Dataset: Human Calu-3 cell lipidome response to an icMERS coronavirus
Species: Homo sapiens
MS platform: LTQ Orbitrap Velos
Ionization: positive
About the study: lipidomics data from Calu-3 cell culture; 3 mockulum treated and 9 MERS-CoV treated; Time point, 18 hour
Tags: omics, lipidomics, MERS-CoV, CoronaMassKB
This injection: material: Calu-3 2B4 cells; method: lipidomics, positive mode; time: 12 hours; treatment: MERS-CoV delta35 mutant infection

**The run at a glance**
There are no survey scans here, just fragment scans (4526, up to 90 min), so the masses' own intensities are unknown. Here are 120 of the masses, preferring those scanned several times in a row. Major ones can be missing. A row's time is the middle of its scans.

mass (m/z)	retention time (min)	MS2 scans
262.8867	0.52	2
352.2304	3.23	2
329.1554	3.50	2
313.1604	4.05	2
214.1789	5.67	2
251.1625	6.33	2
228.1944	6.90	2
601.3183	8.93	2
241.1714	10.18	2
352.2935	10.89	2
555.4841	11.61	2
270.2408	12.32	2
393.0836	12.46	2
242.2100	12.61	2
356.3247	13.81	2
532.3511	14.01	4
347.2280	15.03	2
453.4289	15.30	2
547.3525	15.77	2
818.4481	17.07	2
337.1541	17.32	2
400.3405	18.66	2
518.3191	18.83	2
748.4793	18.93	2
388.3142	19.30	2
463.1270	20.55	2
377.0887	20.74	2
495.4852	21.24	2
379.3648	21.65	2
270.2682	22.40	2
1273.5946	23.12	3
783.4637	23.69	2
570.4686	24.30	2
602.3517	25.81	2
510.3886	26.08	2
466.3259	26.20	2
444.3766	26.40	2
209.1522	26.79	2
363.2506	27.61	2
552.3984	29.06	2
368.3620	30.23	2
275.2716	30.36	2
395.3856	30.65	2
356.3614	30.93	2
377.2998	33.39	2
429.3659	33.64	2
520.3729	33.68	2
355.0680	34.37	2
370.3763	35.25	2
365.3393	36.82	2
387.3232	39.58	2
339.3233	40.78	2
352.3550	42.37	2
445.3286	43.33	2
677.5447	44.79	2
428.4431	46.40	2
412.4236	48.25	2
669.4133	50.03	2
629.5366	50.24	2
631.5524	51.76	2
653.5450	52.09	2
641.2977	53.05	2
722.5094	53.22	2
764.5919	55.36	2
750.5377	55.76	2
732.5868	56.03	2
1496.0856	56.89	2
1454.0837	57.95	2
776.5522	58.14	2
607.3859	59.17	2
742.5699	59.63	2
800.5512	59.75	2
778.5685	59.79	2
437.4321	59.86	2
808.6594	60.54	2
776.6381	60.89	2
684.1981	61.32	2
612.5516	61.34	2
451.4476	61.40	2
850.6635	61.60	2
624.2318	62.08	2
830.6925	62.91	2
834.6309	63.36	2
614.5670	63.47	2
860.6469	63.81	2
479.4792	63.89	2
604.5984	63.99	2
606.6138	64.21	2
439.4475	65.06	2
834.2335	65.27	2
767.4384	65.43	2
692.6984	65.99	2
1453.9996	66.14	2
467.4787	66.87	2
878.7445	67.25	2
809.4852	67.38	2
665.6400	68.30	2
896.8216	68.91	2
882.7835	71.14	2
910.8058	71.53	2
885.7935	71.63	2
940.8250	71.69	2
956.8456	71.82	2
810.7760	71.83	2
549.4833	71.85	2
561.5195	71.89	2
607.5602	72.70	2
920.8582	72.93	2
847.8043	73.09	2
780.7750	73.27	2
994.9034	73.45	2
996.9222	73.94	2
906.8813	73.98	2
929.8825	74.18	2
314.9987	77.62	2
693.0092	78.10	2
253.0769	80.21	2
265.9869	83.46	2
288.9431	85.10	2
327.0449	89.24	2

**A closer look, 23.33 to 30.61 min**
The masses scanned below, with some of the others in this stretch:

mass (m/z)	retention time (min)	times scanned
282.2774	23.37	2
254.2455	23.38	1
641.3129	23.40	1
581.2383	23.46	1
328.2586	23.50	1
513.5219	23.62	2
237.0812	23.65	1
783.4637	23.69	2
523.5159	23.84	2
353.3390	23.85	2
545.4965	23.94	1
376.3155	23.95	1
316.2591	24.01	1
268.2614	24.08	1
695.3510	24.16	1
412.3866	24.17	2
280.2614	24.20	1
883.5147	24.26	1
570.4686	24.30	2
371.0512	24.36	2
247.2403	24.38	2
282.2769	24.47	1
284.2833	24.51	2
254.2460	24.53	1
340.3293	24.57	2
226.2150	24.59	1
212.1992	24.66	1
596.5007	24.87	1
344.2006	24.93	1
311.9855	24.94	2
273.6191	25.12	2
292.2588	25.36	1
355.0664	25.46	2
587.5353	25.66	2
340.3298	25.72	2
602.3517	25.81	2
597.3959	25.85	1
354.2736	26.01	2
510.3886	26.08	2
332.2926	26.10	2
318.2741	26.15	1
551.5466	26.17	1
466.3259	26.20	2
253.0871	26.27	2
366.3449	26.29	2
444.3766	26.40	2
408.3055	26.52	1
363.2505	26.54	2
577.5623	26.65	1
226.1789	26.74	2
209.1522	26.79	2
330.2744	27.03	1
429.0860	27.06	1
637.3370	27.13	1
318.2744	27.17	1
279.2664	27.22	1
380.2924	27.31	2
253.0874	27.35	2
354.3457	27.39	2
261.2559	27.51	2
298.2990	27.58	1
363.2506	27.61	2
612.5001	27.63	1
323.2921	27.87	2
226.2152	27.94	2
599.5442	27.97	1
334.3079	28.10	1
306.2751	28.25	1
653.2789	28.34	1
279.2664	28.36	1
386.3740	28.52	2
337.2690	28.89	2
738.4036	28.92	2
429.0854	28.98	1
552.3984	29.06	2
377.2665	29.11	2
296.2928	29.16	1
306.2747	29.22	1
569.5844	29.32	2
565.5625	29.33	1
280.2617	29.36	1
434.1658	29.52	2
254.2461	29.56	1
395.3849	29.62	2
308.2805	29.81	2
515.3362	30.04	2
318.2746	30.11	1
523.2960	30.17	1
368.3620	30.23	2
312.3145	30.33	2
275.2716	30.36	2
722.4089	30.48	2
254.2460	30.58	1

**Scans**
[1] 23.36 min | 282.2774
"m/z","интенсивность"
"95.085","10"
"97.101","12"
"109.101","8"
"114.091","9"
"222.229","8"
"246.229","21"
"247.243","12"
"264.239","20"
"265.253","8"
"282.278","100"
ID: Ion formula C18H36NO+; adduct and structure open.
Peaks:
- 282.278 C18H36NO+ (precursor)
- 114.091 C6H12NO+
- 109.101 C8H13+
- 97.101 C7H13+
- 95.085 C7H11+

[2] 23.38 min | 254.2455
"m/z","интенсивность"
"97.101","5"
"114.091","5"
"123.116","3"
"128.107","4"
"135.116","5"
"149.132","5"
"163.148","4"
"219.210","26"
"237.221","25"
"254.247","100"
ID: C16H32NO+; most likely C16H31NO as [M+H]+. No structure assigned.
Peaks:
- 254.247 C16H32NO+ (precursor)
- 237.221 C16H29O+
- 219.210 C16H27+
- 135.116 C10H15+
- 128.107 C7H14NO+
- 123.116 C9H15+
- 114.091 C6H12NO+
- 97.101 C7H13+

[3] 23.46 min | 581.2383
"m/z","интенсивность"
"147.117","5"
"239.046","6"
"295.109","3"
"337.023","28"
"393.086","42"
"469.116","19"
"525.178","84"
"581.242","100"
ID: Losses from the precursor: C4H8 to 525.178. By mass alone: 147.117 C11H15+. Tentative formulas, best first: C29H43O8P2+ 0.27. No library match.

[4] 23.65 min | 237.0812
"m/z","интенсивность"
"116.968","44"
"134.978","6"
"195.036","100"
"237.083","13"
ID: Reads as inorganic or metal-containing ion.

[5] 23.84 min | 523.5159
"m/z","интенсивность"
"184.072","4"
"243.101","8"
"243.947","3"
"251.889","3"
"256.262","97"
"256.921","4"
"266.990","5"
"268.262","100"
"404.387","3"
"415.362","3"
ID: [M+H]+ of C33H66N2O2; a weak lead is N-[(hexadecanoylamino)methyl]hexadecanamide, CCCCCCCCCCCCCCCC(=O)NCNC(=O)CCCCCCCCCCCCCCC or something close to it. This scan alone may not settle the call.
Peaks:
- 268.262 C17H34NO+
- 256.262 C16H34NO+

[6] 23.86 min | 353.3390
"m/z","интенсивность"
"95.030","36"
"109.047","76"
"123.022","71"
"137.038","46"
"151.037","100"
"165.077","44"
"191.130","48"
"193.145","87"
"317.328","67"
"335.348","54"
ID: Ion formula C23H45O2+; adduct and structure open. This scan alone may not settle the call. Some main peaks are unassigned, so the spectrum may be mixed.

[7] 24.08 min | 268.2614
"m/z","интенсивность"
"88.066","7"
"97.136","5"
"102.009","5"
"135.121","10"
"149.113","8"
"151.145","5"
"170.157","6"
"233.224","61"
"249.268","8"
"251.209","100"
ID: Ion formula probably C17H34NO+. This scan alone may not settle the call. Some main peaks are unassigned, so the spectrum may be mixed.

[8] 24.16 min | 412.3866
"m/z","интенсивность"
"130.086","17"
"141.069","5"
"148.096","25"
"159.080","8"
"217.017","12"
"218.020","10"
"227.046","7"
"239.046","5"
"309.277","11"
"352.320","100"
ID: By mass alone: 148.096 C6H14NO3+, 130.086 C6H12NO2+. Tentative formulas, best first: C24H50N3O2+ 0.36. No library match.

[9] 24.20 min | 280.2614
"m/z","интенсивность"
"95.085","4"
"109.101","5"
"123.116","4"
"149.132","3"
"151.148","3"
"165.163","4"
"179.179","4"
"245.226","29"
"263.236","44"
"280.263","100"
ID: Ion formula C18H34NO+; adduct and structure open.
Peaks:
- 280.263 C18H34NO+ (precursor)
- 263.236 C18H31O+
- 245.226 C18H29+
- 179.179 C13H23+
- 165.163 C12H21+
- 151.148 C11H19+
- 149.132 C11H17+
- 123.116 C9H15+
- 109.101 C8H13+
- 95.085 C7H11+

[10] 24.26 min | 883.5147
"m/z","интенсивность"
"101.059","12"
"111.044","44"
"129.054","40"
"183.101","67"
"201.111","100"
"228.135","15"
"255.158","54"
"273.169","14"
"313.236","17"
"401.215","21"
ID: By mass alone: 129.054 C6H9O3+, 111.044 C6H7O2+, 101.059 C5H9O2+. No confident formula. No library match.

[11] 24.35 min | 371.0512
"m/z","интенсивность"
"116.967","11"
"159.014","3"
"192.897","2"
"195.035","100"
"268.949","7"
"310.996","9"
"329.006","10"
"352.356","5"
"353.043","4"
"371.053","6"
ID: Reads as metal adduct ion.

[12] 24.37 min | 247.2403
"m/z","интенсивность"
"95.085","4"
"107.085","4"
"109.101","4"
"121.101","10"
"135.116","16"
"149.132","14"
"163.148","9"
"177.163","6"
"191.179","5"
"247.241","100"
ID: Ion formula C18H31+; adduct and structure open.
Peaks:
- 247.241 C18H31+ (precursor)
- 191.179 C14H23+
- 177.163 C13H21+
- 163.148 C12H19+
- 149.132 C11H17+
- 135.116 C10H15+
- 121.101 C9H13+
- 109.101 C8H13+
- 107.085 C8H11+
- 95.085 C7H11+

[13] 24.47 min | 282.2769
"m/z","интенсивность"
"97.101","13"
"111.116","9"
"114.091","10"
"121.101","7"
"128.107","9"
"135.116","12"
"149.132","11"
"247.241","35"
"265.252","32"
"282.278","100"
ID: FA 18:1 amide, C18H35NO, [M+H]+ (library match). The chain is known only by its carbons and double bonds.
Peaks:
- 282.278 C18H36NO+ (precursor)
- 265.252 C18H33O+
- 247.241 C18H31+
- 149.132 C11H17+
- 135.116 C10H15+
- 128.107 C7H14NO+
- 121.101 C9H13+
- 114.091 C6H12NO+
- 111.116 C8H15+
- 97.101 C7H13+

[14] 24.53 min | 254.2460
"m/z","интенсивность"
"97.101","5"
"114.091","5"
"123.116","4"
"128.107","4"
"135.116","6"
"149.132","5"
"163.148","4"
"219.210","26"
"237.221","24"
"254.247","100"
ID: C16H32NO+; most likely C16H31NO as [M+H]+. No structure assigned.
Peaks:
- 254.247 C16H32NO+ (precursor)
- 237.221 C16H29O+
- 219.210 C16H27+
- 135.116 C10H15+
- 128.107 C7H14NO+
- 123.116 C9H15+
- 114.091 C6H12NO+
- 97.101 C7H13+

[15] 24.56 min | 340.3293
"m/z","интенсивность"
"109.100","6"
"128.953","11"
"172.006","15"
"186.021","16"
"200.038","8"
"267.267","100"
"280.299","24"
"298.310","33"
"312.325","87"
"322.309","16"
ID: By mass alone: 109.100 C8H13+. Tentative formulas, best first: C20H42N3O+ 0.20. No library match.

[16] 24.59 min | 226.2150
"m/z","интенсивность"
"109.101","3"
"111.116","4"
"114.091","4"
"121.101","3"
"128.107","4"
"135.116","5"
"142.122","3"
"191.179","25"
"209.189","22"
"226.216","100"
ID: Ion formula C14H28NO+; adduct and structure open.
Peaks:
- 226.216 C14H28NO+ (precursor)
- 209.189 C14H25O+
- 191.179 C14H23+
- 142.122 C8H16NO+
- 128.107 C7H14NO+
- 121.101 C9H13+
- 114.091 C6H12NO+
- 111.116 C8H15+
- 109.101 C8H13+

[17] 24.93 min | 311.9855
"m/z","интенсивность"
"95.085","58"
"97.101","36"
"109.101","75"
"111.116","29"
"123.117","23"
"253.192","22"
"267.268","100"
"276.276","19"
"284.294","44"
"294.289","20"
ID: By mass alone: 111.116 C8H15+, 109.101 C8H13+, 97.101 C7H13+, 95.085 C7H11+. No confident formula. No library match.

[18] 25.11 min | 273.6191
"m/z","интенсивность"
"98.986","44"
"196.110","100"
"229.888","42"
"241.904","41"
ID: Reads as inorganic or metal-containing ion.

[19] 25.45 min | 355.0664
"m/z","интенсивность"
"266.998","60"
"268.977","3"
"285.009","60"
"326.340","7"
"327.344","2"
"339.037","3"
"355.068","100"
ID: Reads as siloxane background ion.

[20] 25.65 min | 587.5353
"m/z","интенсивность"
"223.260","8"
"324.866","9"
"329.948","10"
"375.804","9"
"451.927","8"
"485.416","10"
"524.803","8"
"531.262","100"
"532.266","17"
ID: Ion formula probably C39H71O3+. This ion alone may not settle the call.

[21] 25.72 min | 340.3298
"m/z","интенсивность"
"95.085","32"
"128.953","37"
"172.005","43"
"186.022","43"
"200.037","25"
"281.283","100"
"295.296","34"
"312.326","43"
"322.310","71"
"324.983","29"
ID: By mass alone: 95.085 C7H11+. No confident formula. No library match.

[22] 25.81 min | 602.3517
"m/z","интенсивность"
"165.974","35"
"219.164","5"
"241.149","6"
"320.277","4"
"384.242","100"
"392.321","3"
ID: Likely Cn1c(=O)n(Cc2cc(C(C)(C)C)c(O)c(C(C)(C)C)c2)c(=O)n(Cc2cc(C(C)(C)C)c(O)c(C(C)(C)C)c2)c1=O (C34H49N3O5, [M+Na]+). Likely class: Benzene and substituted derivatives. This scan alone may not settle the call.
Peaks:
- 384.242 C26H30N3+
- 165.974 C4HNNaO5+
Structure candidates for C34H49N3O5 [M+Na]+, most likely first:
- Cn1c(=O)n(Cc2cc(C(C)(C)C)c(O)c(C(C)(C)C)c2)c(=O)n(Cc2cc(C(C)(C)C)c(O)c(C(C)(C)C)c2)c1=O: 0.73
- something else: 0.27

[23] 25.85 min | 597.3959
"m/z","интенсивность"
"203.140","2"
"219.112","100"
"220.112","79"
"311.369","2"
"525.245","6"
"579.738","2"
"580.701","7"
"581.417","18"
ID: Comes out with scan 22, and the two masses fit one molecule, C34H49N3O5, as [M+Na]+ there and [M+NH4]+ here. Likely Cn1c(=O)n(Cc2cc(C(C)(C)C)c(O)c(C(C)(C)C)c2)c(=O)n(Cc2cc(C(C)(C)C)c(O)c(C(C)(C)C)c2)c1=O (C34H49N3O5, [M+NH4]+). This ion alone may not settle the call.
Peaks:
- 220.112 C16H14N+
- 219.112 C12H15N2O2+

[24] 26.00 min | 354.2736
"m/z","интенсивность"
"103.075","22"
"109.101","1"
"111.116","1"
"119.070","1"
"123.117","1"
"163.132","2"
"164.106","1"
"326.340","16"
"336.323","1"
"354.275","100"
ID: Ion formula probably C22H37NNaO+. This ion alone may not settle the call.

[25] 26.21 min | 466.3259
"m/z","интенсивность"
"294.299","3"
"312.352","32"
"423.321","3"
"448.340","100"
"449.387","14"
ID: Ion formula C23H49NO6P+; adduct and structure open. This scan alone may not settle the call. Some main peaks are unassigned, so the spectrum may be mixed.

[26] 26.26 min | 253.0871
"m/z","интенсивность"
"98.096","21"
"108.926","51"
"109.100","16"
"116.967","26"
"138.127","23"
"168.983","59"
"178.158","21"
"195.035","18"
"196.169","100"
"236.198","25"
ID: By mass alone: 109.100 C8H13+. No confident formula. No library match.

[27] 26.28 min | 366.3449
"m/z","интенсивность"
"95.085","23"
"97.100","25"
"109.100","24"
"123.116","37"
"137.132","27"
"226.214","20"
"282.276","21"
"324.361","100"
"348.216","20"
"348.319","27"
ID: By mass alone: 137.132 C10H17+, 123.116 C9H15+, 109.100 C8H13+, 97.100 C7H13+, 95.085 C7H11+. No confident formula. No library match.

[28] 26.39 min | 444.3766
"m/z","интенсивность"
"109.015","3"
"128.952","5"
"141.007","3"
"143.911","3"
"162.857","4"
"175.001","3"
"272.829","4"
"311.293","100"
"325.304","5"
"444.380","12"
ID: Tentative formulas, best first: C24H50N3O4+ 0.15. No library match.

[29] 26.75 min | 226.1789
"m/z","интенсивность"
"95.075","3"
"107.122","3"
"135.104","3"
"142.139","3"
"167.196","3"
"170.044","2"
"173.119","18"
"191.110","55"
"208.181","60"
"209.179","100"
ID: Ion formula probably C13H24NO2+. This scan alone may not settle the call.

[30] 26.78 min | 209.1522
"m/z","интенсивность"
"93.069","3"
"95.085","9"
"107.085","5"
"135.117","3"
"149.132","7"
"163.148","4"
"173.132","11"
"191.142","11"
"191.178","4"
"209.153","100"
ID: C13H21O2+; most likely C13H20O2 as [M+H]+. No structure assigned.
Peaks:
- 209.153 C13H21O2+ (precursor)
- 191.142 C13H19O+
- 173.132 C13H17+
- 163.148 C12H19+
- 149.132 C11H17+
- 135.117 C10H15+
- 107.085 C8H11+
- 95.085 C7H11+
- 93.069 C7H9+

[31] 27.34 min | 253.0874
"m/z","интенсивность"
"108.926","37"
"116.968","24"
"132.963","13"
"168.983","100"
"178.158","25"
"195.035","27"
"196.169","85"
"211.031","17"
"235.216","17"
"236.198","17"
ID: No confident formula. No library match.

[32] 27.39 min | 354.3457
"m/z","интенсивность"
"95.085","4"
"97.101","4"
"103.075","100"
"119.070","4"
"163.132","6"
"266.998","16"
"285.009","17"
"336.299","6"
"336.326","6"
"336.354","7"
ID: By mass alone: 103.075 C5H11O2+. No confident formula. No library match.

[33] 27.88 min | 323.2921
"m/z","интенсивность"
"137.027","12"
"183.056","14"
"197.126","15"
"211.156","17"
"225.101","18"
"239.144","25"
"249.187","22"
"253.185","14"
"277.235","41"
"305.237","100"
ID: Ion formula probably C21H39O2+. This scan alone may not settle the call. Some main peaks are unassigned, so the spectrum may be mixed.

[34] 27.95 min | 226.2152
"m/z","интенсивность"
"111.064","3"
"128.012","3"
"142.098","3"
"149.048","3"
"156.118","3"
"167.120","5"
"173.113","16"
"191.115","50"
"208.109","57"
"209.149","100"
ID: Ion formula C14H28NO+; adduct and structure open. This scan alone may not settle the call. Some main peaks are unassigned, so the spectrum may be mixed.

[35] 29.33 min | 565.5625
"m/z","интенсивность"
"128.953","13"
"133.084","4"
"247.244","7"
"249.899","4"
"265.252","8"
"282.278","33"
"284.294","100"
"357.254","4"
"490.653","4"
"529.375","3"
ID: Tentative formulas, best first: C36H73N2O2+ 0.43. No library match.

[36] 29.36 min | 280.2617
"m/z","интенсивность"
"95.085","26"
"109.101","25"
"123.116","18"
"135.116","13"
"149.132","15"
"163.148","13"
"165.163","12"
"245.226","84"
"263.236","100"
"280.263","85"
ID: Probably FA 18:2 amide, C18H33NO, as [M+H]+.
Peaks:
- 280.263 C18H34NO+ (precursor)
- 263.236 C18H31O+
- 245.226 C18H29+
- 165.163 C12H21+
- 163.148 C12H19+
- 149.132 C11H17+
- 135.116 C10H15+
- 123.116 C9H15+
- 109.101 C8H13+
- 95.085 C7H11+

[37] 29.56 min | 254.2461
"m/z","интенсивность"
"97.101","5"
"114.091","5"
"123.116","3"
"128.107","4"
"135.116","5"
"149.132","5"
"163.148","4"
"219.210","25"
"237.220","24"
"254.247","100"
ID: A weak lead: FA 16:1 amide, C16H31NO, [M+H]+.
Peaks:
- 254.247 C16H32NO+ (precursor)
- 237.220 C16H29O+
- 219.210 C16H27+
- 135.116 C10H15+
- 128.107 C7H14NO+
- 123.116 C9H15+
- 114.091 C6H12NO+
- 97.101 C7H13+

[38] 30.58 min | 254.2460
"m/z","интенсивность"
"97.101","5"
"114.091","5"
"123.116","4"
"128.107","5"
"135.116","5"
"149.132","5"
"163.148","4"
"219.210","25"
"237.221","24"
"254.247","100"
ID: A weak lead: FA 16:1 amide, C16H31NO, [M+H]+.
Peaks:
- 254.247 C16H32NO+ (precursor)
- 237.221 C16H29O+
- 219.210 C16H27+
- 135.116 C10H15+
- 128.107 C7H14NO+
- 123.116 C9H15+
- 114.091 C6H12NO+
- 97.101 C7H13+

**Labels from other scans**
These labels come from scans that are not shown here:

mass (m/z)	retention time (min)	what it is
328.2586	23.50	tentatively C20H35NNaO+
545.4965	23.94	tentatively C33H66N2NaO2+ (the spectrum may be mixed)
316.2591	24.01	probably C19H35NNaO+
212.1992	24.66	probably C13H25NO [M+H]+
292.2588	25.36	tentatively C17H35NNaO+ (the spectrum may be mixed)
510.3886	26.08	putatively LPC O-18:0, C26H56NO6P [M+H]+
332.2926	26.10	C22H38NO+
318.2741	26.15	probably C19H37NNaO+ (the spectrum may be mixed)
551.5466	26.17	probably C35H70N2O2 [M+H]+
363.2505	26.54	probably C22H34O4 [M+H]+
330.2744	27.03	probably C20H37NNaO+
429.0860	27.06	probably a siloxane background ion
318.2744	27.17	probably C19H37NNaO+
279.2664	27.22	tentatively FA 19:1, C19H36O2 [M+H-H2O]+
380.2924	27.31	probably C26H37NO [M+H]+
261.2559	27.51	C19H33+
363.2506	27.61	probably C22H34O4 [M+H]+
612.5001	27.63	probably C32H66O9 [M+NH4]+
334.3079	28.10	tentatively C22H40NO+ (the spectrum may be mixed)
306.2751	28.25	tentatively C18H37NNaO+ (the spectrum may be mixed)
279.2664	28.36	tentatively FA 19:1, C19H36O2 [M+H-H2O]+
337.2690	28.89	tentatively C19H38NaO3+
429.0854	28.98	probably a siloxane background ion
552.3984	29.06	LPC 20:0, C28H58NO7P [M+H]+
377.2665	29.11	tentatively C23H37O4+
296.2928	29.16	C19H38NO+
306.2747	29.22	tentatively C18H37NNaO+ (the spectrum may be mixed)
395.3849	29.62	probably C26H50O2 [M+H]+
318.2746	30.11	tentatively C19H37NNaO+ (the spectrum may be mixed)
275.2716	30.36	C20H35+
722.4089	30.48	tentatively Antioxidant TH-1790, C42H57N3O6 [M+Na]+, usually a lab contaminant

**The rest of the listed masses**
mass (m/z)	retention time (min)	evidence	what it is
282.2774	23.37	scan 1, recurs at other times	C18H36NO+ (perhaps background, or a peak's tail)
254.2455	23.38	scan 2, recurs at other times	probably C16H31NO [M+H]+ (perhaps background, or a peak's tail)
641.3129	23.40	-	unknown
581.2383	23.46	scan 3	unknown
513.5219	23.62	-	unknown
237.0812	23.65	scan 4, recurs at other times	probably an inorganic or metal-containing ion (perhaps background, or a peak's tail)
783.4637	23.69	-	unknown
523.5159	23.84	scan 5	tentatively N-[(hexadecanoylamino)methyl]hexadecanamide or an isomer, C33H66N2O2 [M+H]+, usually a lab contaminant
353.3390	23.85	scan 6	probably C23H45O2+ (the spectrum may be mixed)
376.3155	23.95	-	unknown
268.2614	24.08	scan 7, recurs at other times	tentatively C17H34NO+ (the spectrum may be mixed) (perhaps background, or a peak's tail)
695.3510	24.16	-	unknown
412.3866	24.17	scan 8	unknown
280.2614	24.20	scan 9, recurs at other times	C18H34NO+ (perhaps background, or a peak's tail)
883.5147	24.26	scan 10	unknown
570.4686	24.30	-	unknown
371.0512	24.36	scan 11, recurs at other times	probably a metal adduct ion (perhaps background, or a peak's tail)
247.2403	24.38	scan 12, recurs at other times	C18H31+ (perhaps background, or a peak's tail)
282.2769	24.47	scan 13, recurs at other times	putatively FA 18:1 amide, C18H35NO [M+H]+, usually a lab contaminant (perhaps background, or a peak's tail)
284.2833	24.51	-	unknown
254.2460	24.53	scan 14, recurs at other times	probably C16H31NO [M+H]+ (perhaps background, or a peak's tail)
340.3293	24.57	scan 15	unknown
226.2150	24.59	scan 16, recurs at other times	C14H28NO+ (perhaps background, or a peak's tail)
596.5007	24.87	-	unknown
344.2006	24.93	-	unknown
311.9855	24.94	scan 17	unknown
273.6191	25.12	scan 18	probably an inorganic or metal-containing ion
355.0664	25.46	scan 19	probably a siloxane background ion
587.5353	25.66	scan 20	tentatively C39H71O3+
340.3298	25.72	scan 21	unknown
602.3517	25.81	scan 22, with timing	probably [M+Na]+ of the molecule that gives 597.3959 (C34H49N3O5), usually a lab contaminant
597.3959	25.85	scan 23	likely Cn1c(=O)n(Cc2cc(C(C)(C)C)c(O)c(C(C)(C)C)c2)c(=O)n(Cc2cc(C(C)(C)C)c(O)c(C(C)(C)C)c2)c1=O, C34H49N3O5 [M+NH4]+, usually a lab contaminant
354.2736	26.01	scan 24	tentatively C22H37NNaO+
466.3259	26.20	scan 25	probably C23H49NO6P+ (the spectrum may be mixed)
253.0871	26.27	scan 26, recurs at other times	unknown (perhaps background, or a peak's tail)
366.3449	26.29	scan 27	unknown
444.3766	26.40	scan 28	unknown
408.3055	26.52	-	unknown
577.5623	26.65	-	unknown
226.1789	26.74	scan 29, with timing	probably [M+NH4]+ of the molecule that gives 209.1522 (C13H20O2)
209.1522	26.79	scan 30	probably C13H20O2 [M+H]+
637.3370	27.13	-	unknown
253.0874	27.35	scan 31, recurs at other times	unknown (perhaps background, or a peak's tail)
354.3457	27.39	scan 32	unknown
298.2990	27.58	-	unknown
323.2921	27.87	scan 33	tentatively C21H39O2+ (the spectrum may be mixed)
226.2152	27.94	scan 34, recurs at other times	probably C14H28NO+ (the spectrum may be mixed) (perhaps background, or a peak's tail)
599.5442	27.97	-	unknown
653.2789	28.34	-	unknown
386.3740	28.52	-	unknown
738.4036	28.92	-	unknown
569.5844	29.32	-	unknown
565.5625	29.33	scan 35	unknown
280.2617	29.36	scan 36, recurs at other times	likely FA 18:2 amide, C18H33NO [M+H]+ (perhaps background, or a peak's tail)
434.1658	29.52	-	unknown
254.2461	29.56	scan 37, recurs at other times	tentatively FA 16:1 amide, C16H31NO [M+H]+ (perhaps background, or a peak's tail)
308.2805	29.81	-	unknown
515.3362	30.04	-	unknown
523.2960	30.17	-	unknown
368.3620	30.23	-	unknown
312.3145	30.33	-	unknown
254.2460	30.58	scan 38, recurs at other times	tentatively FA 16:1 amide, C16H31NO [M+H]+ (perhaps background, or a peak's tail)

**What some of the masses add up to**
- At 25.85 min, 2 masses probably come from one molecule, likely Cn1c(=O)n(Cc2cc(C(C)(C)C)c(O)c(C(C)(C)C)c2)c(=O)n(Cc2cc(C(C)(C)C)c(O)c(C(C)(C)C)c2)c1=O (C34H49N3O5), usually a lab contaminant: 597.3959 [M+NH4]+ and 602.3517 [M+Na]+.
- At 26.79 min, 2 masses probably come from one molecule, C13H20O2: 209.1522 [M+H]+ and 226.1789 [M+NH4]+.